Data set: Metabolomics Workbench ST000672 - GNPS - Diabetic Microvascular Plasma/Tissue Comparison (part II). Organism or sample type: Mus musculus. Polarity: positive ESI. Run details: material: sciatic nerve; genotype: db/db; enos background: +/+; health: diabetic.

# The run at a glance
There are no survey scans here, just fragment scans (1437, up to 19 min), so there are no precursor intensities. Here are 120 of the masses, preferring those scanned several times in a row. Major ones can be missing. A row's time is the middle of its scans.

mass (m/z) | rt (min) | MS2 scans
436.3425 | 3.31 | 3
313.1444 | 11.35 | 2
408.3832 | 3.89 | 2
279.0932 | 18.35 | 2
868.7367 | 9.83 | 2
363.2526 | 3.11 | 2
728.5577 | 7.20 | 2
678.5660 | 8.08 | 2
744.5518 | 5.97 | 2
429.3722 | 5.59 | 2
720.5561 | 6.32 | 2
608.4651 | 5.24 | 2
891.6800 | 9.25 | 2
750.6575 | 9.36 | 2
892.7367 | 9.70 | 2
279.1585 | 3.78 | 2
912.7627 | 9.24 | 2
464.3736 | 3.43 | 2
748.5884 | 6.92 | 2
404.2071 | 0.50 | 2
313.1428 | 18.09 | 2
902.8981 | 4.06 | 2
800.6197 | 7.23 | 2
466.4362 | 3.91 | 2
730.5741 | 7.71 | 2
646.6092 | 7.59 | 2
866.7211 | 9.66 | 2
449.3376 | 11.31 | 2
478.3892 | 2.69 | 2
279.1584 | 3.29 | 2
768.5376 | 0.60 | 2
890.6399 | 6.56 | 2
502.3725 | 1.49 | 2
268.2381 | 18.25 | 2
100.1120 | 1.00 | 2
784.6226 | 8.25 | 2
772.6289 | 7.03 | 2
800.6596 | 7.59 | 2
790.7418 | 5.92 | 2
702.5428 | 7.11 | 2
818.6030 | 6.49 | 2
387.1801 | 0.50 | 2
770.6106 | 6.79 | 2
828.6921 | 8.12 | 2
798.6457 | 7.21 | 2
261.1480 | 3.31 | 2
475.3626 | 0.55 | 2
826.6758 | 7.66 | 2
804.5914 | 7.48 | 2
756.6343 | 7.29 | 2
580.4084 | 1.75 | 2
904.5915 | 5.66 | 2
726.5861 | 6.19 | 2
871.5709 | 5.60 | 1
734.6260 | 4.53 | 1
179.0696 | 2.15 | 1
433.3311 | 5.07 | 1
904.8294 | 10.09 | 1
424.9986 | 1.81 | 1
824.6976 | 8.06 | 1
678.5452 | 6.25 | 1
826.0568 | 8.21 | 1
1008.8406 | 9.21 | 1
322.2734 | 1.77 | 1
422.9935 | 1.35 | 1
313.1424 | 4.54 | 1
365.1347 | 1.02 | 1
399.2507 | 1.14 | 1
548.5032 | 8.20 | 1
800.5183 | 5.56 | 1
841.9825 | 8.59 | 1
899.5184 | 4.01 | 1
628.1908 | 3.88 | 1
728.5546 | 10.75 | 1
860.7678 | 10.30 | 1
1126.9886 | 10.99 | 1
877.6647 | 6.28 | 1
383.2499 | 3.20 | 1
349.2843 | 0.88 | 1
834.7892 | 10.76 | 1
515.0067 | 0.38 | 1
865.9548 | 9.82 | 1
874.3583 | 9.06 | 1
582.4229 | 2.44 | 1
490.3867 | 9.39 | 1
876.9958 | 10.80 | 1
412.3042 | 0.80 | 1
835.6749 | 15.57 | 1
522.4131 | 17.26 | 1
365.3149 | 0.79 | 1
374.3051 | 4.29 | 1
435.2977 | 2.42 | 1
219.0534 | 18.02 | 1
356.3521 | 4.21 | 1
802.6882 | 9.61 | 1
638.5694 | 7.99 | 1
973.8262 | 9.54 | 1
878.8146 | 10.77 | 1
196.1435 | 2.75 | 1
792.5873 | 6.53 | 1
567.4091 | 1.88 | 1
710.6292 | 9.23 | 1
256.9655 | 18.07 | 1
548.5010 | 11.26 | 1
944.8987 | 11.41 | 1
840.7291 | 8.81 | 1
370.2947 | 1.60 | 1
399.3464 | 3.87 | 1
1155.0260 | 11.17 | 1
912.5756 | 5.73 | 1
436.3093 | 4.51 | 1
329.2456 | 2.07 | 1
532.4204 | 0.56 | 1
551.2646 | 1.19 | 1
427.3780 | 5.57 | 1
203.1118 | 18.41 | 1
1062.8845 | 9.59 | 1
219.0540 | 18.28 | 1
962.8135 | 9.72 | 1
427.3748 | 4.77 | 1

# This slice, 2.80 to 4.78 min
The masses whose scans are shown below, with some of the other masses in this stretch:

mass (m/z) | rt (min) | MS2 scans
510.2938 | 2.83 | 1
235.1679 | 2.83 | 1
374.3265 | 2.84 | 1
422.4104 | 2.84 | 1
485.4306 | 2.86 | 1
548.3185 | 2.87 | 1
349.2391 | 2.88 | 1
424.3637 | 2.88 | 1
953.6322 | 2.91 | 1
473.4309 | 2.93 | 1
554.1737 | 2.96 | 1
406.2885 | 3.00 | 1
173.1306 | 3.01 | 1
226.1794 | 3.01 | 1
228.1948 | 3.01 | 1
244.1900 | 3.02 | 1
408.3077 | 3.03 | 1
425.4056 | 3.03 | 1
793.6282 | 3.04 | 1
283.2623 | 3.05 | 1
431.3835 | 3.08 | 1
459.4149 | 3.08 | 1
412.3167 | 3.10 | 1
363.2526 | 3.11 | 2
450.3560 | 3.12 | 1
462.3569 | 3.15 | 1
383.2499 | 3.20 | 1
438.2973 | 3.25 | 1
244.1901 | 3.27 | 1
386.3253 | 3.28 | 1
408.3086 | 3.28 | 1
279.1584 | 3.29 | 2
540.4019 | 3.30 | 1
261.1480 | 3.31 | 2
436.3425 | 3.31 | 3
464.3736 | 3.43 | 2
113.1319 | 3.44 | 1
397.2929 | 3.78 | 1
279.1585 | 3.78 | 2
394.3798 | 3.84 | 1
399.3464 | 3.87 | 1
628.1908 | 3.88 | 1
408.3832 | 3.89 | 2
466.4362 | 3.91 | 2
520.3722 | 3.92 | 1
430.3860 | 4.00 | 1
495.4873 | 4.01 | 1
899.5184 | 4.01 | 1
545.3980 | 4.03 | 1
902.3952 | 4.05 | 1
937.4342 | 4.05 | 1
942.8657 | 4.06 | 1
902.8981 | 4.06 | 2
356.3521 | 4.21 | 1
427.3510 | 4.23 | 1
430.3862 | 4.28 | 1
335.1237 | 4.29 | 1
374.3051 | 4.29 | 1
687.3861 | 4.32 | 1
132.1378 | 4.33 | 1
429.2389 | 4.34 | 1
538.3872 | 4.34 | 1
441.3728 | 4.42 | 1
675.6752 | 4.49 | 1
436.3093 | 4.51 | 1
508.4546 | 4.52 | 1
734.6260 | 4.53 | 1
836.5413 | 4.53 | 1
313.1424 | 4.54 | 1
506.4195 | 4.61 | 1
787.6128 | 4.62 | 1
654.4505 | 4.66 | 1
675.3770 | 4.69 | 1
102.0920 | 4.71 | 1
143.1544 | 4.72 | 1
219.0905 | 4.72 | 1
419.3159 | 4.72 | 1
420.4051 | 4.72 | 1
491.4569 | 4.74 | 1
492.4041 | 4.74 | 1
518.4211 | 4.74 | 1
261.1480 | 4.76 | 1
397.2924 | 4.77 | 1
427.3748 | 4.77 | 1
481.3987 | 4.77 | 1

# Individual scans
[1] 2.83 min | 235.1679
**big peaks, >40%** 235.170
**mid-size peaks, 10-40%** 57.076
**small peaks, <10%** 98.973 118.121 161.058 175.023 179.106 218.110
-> Ion formula C15H23O2+; adduct and structure open.

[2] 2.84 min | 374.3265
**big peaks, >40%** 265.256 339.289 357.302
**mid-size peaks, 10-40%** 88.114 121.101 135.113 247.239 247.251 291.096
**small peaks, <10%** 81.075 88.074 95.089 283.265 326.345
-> Probably MG 18:1, C21H40O4, as [M+NH4]+. (p = 0.73).
Peak formulas, by exact mass: 357.302: C21H41O4+ (NH3 lost) | 339.289: C21H39O3+ (H2O + NH3 lost) | 283.265: C18H35O2+ (C3H9NO2 lost) | 121.101: C9H13+

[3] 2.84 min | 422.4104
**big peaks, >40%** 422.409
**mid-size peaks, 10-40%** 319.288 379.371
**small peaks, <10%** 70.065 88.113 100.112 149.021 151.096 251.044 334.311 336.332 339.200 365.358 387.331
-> Low-mass fragments fit 100.112 C6H14N+, 88.113 C5H14N+, 70.065 C4H8N+.

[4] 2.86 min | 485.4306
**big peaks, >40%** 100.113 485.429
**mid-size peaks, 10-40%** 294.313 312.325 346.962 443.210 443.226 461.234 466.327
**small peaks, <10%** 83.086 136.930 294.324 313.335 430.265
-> Low-mass fragments fit 100.113 C6H14N+, 83.086 C6H11+.

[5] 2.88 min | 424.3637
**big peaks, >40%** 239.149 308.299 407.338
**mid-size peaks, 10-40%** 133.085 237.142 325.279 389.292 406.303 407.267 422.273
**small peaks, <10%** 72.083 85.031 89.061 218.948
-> Mass differences fit NH3 to 407.338. Low-mass fragments fit 89.061 C4H9O2+.

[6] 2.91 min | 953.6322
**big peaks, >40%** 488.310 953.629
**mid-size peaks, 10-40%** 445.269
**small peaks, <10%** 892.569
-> Probably LPE O-18:1, C23H48NO6P, as [2M+Na]+. Another ion of the same compound would help confirm this. (p = 0.86)

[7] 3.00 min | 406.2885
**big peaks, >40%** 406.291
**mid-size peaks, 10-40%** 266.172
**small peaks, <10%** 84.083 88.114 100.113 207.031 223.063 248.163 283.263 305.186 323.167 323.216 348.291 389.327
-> Best ion formula, uncertain: C22H41NNaO4+. (p = 0.69).
Peak formulas, by exact mass: 406.291: C22H41NNaO4+ (precursor) | 348.291: C22H38NO2+ | 283.263: C18H35O2+ (C4H6NNaO2 lost) | 266.172: C13H25NNaO3+ (C9H16O lost) | 248.163: C13H23NNaO2+ (C9H18O2 lost) | 100.113: C6H14N+

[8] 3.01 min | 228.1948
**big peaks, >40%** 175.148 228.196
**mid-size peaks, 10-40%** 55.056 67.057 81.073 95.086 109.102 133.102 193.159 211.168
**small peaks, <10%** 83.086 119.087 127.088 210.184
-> Ion formula C13H26NO2+; adduct and structure open. (p = 1.00).
Peak formulas, by exact mass: 228.196: C13H26NO2+ (precursor) | 193.159: C13H21O+ (H2O + NH3 lost) | 175.148: C13H19+ (2 H2O + NH3 lost) | 133.102: C10H13+ | 109.102: C8H13+ (C5H13NO2 lost) | 95.086: C7H11+ (C6H15NO2 lost) | 83.086: C6H11+ (C7H15NO2 lost)

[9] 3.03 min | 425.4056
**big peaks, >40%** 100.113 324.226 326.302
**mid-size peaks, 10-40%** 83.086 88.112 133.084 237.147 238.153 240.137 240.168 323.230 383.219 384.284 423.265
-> Low-mass fragments fit 100.113 C6H14N+, 88.112 C5H14N+, 83.086 C6H11+.

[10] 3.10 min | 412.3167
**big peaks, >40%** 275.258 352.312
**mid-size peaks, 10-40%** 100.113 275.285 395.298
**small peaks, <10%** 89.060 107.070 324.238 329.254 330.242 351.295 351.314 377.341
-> Low-mass fragments fit 107.070 C4H11O3+, 100.113 C6H14N+.

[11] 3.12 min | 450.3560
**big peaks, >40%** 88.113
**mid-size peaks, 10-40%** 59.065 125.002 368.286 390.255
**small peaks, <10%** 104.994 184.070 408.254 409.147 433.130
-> Formula candidates: C27H48NO4+ 0.14. Low-mass fragments fit 88.113 C5H14N+.

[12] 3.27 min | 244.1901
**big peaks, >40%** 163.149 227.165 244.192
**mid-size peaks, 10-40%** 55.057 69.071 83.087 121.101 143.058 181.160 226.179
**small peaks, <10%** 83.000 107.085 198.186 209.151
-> Ion formula C13H26NO3+; adduct and structure open. (p = 1.00).
Peak formulas, by exact mass: 244.192: C13H26NO3+ (precursor) | 227.165: C13H23O3+ (NH3 lost) | 226.179: C13H24NO2+ (H2O lost) | 198.186: C12H24NO+ (CH2O2 lost) | 181.160: C12H21O+ (CH5NO2 lost) | 163.149: C12H19+ | 121.101: C9H13+ | 107.085: C8H11+ | 69.071: C5H9+ (C8H17NO3 lost)

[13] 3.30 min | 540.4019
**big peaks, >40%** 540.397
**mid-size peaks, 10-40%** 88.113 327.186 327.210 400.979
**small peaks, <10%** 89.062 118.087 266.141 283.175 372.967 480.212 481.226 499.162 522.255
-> Low-mass fragments fit 118.087 C5H12NO2+, 88.113 C5H14N+.

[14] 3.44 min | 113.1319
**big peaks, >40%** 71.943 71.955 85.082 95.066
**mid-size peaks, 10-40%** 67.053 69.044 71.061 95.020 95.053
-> No confident match or formula.

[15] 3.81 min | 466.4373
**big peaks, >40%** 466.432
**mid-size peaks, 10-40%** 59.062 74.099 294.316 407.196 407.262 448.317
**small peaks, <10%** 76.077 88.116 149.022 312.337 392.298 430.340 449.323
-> Low-mass fragments fit 76.077 C3H10NO+.

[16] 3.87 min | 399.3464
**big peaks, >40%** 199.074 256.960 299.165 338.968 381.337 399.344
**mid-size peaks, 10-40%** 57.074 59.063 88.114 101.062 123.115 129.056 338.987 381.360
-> Mass differences fit H2O to 381.337.

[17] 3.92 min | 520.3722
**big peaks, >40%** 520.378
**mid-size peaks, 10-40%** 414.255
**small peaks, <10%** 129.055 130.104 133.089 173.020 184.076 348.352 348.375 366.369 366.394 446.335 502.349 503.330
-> Not annotated.

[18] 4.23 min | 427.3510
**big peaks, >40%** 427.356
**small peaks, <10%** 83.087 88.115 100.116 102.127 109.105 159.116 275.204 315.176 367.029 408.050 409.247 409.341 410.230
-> Mass differences fit H2O to 409.341. Low-mass fragments fit 102.127 C6H16N+.

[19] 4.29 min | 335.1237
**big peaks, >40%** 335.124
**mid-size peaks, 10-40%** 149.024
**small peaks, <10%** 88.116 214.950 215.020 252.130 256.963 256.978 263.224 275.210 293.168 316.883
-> Likely Benzyl butyl phthalate, CCCCOC(=O)c1ccccc1C(=O)OCc1ccccc1 or a close isomer (C19H20O4, [M+Na]+). (p = 0.82). Likely class: Benzene and substituted derivatives. Another ion of the same compound would help confirm this.
Peak formulas, by exact mass: 335.124: C19H20NaO4+ (precursor) | 149.024: C8H5O3+ (C11H15NaO lost)

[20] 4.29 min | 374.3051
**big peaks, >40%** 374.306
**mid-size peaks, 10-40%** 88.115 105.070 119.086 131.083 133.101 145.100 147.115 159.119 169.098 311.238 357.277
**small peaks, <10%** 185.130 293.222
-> Low-mass fragments fit 133.101 C10H13+, 119.086 C9H11+, 105.070 C8H9+.

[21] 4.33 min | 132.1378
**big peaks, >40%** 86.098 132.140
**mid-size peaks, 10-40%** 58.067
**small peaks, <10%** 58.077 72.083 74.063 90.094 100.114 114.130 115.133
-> Best ion formula, uncertain: C7H18NO+. A better scan would help confirm this.

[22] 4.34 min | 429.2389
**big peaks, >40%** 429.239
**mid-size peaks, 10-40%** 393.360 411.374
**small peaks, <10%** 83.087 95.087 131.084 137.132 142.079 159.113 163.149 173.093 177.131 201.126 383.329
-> Low-mass fragments fit 163.149 C12H19+, 137.132 C10H17+, 95.087 C7H11+, 83.087 C6H11+.

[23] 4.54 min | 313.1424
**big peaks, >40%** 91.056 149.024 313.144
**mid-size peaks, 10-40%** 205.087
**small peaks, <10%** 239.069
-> [M+H]+ of C19H20O4; a weak lead is Benzyl butyl phthalate, CCCCOC(=O)c1ccccc1C(=O)OCc1ccccc1 or something close to it. The call may need more than this one scan. (p = 0.55).
Peak formulas, by exact mass: 313.144: C19H21O4+ (precursor) | 205.087: C12H13O3+ (C7H8O lost) | 149.024: C8H5O3+ (C11H16O lost)

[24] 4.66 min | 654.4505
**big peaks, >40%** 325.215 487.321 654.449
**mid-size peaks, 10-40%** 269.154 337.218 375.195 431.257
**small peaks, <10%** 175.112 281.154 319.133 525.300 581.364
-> [M+NH4]+ of C43H56O4; a weak lead is CC(C)(C)c1ccc(O)c(Cc2cc(C(C)(C)C)cc(Cc3cc(C(C)(C)C)cc(Cc4cc(C(C)(C)C)ccc4O)c3O)c2O)c1 or something close to it. (p = 0.50). Likely class: Benzene and substituted derivatives.
Peak formulas, by exact mass: 654.449: C43H60NO4+ (precursor) | 581.364: C39H49O4+ (C4H11N lost) | 487.321: C33H43O3+ (C10H17NO lost) | 431.257: C29H35O3+ | 375.195: C25H27O3+ | 337.218: C23H29O2+ | 325.215: C22H29O2+ | 319.133: C21H19O3+ | 269.154: C18H21O2+ | 175.112: C12H15O+
Structure candidates for C43H56O4 [M+NH4]+, most likely first: 28% CC(C)(C)c1ccc(O)c(Cc2cc(C(C)(C)C)cc(Cc3cc(C(C)(C)C)cc(Cc4cc(C(C)(C)C)ccc4O)c3O)c2O)c1 | 6% CC(C)(C)c1cc(Cc2ccc(O)c(C(C)(C)C)c2)c(O)c(Cc2cc(C(C)(C)C)cc(Cc3ccc(O)c(C(C)(C)C)c3)c2O)c1 | 4% CC(C)(C)c1cc(C(c2ccc(O)c(C(C)(C)C)c2)C(C)(c2ccc(O)c(C(C)(C)C)c2)c2ccc(O)c(C(C)(C)C)c2)ccc1O | 62% something else

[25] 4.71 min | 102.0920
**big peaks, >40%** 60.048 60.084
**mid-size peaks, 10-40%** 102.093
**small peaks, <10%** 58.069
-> Best ion formula, uncertain: C5H12NO+.

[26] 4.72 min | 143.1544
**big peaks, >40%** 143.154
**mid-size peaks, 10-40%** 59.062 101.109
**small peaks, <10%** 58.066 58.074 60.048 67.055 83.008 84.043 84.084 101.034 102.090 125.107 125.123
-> Best ion formula, uncertain: C8H19N2+. The call may need more than this one scan.

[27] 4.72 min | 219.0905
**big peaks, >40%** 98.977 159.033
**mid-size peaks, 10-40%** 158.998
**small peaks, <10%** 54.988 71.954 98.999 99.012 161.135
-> Reads as metal adduct ion. (p = 0.71)

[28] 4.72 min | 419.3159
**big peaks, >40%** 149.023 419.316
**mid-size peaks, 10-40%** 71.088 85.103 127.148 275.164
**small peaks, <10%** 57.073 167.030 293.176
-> Likely Diisononyl phthalate, CC(C)CCCCCCOC(=O)c1ccccc1C(=O)OCCCCCCC(C)C or a close isomer (C26H42O4, [M+H]+). (p = 0.76).
Peak formulas, by exact mass: 419.316: C26H43O4+ (precursor) | 293.176: C17H25O4+ (C9H18 lost) | 275.164: C17H23O3+ (C9H20O lost) | 149.023: C8H5O3+ | 127.148: C9H19+

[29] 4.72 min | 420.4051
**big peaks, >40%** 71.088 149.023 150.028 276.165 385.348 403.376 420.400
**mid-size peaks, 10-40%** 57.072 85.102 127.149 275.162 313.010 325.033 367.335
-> Low-mass fragments fit 127.149 C9H19+, 85.102 C6H13+.

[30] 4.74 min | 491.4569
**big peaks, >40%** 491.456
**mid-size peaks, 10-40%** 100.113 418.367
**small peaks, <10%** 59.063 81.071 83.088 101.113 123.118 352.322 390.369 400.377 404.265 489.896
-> [M+H]+ of C31H58N2O2; a weak lead is CCCCCCCCCCCCCCCCCCC1CC(=O)N(C2CC(C)(C)NC(C)(C)C2)C1=O or something close to it. (p = 0.70).
Peak formulas, by exact mass: 491.456: C31H59N2O2+ (precursor) | 418.367: C27H48NO2+ (C4H11N lost) | 352.322: C22H42NO2+ (C9H17N lost) | 123.118: C9H15+ | 100.113: C6H14N+

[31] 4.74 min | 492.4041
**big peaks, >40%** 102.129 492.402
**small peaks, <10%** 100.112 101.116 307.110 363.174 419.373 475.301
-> Formula candidates: C30H54NO4+ 0.47. Low-mass fragments fit 102.129 C6H16N+.

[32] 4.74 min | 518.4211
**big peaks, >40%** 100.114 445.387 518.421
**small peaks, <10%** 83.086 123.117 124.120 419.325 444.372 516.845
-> Low-mass fragments fit 123.117 C9H15+, 83.086 C6H11+.

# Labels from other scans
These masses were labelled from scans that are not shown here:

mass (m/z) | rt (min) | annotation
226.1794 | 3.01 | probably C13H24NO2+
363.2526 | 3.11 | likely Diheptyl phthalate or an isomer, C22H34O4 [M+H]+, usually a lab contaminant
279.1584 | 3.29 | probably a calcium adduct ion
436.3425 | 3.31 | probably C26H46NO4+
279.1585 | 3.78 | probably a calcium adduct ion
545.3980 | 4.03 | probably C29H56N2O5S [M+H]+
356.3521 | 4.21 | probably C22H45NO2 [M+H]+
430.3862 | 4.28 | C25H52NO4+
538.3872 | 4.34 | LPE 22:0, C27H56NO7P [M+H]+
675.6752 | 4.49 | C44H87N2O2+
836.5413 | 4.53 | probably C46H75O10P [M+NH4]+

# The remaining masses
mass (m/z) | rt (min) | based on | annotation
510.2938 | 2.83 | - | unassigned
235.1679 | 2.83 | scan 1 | probably C15H23O2+
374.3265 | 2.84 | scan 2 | likely MG 18:1, C21H40O4 [M+NH4]+
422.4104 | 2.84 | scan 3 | unassigned
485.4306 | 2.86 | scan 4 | unassigned
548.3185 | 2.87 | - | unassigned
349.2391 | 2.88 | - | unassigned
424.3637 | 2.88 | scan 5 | unassigned
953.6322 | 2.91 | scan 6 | likely LPE O-18:1, C23H48NO6P [2M+Na]+
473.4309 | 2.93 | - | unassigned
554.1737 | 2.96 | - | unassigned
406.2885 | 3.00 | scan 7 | tentatively C22H41NNaO4+
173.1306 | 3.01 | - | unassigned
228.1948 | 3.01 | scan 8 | C13H26NO2+
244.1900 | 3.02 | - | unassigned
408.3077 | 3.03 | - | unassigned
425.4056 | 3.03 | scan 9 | unassigned
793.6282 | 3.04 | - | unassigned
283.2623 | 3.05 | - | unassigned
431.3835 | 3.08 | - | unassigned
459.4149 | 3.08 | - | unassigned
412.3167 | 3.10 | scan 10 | unassigned
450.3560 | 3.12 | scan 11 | unassigned
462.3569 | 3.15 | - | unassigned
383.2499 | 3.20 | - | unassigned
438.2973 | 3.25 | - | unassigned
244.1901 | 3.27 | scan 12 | C13H26NO3+
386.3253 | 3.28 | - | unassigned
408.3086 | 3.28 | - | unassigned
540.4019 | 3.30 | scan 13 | unassigned
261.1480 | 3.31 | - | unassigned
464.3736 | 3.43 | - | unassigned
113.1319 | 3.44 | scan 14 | unassigned
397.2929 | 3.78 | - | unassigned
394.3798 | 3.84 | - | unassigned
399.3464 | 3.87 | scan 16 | unassigned
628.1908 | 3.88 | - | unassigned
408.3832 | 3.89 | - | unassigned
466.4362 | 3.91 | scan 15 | unassigned
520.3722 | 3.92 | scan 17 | unassigned
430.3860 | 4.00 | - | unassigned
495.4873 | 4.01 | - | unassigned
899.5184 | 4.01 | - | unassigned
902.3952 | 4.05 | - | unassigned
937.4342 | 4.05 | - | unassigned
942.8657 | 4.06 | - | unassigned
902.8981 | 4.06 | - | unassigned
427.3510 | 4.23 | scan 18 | unassigned
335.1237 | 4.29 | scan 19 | likely Benzyl butyl phthalate or an isomer, C19H20O4 [M+Na]+, usually a lab contaminant
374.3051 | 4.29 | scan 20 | unassigned
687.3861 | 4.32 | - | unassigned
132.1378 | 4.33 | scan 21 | tentatively C7H18NO+
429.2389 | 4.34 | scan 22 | unassigned
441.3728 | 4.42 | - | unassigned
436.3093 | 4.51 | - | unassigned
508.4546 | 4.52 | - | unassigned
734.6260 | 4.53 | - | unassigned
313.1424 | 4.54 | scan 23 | tentatively Benzyl butyl phthalate or an isomer, C19H20O4 [M+H]+, usually a lab contaminant
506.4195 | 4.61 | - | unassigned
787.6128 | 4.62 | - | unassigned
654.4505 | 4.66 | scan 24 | tentatively CC(C)(C)c1ccc(O)c(Cc2cc(C(C)(C)C)cc(Cc3cc(C(C)(C)C)cc(Cc4cc(C(C)(C)C)ccc4O)c3O)c2O)c1 or an isomer, C43H56O4 [M+NH4]+, usually a lab contaminant
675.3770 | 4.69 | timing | probably [M+K]+ of the molecule that gives 654.4505 (C43H56O4), usually a lab contaminant
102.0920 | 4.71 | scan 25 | tentatively C5H12NO+
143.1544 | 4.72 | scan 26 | tentatively C8H19N2+
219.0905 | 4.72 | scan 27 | probably a metal adduct ion
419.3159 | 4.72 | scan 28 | likely Diisononyl phthalate or an isomer, C26H42O4 [M+H]+, usually a lab contaminant
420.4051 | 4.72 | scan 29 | unassigned
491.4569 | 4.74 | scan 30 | tentatively CCCCCCCCCCCCCCCCCCC1CC(=O)N(C2CC(C)(C)NC(C)(C)C2)C1=O or an isomer, C31H58N2O2 [M+H]+, usually a lab contaminant
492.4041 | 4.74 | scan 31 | unassigned
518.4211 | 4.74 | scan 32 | unassigned
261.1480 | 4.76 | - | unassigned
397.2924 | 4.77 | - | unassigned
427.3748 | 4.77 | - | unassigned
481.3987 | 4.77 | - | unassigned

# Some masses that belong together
- At 4.66 min, 2 masses probably come from one molecule, tentatively CC(C)(C)c1ccc(O)c(Cc2cc(C(C)(C)C)cc(Cc3cc(C(C)(C)C)cc(Cc4cc(C(C)(C)C)ccc4O)c3O)c2O)c1 or an isomer (C43H56O4), usually a lab contaminant: 654.4505 [M+NH4]+ and 675.3770 [M+K]+.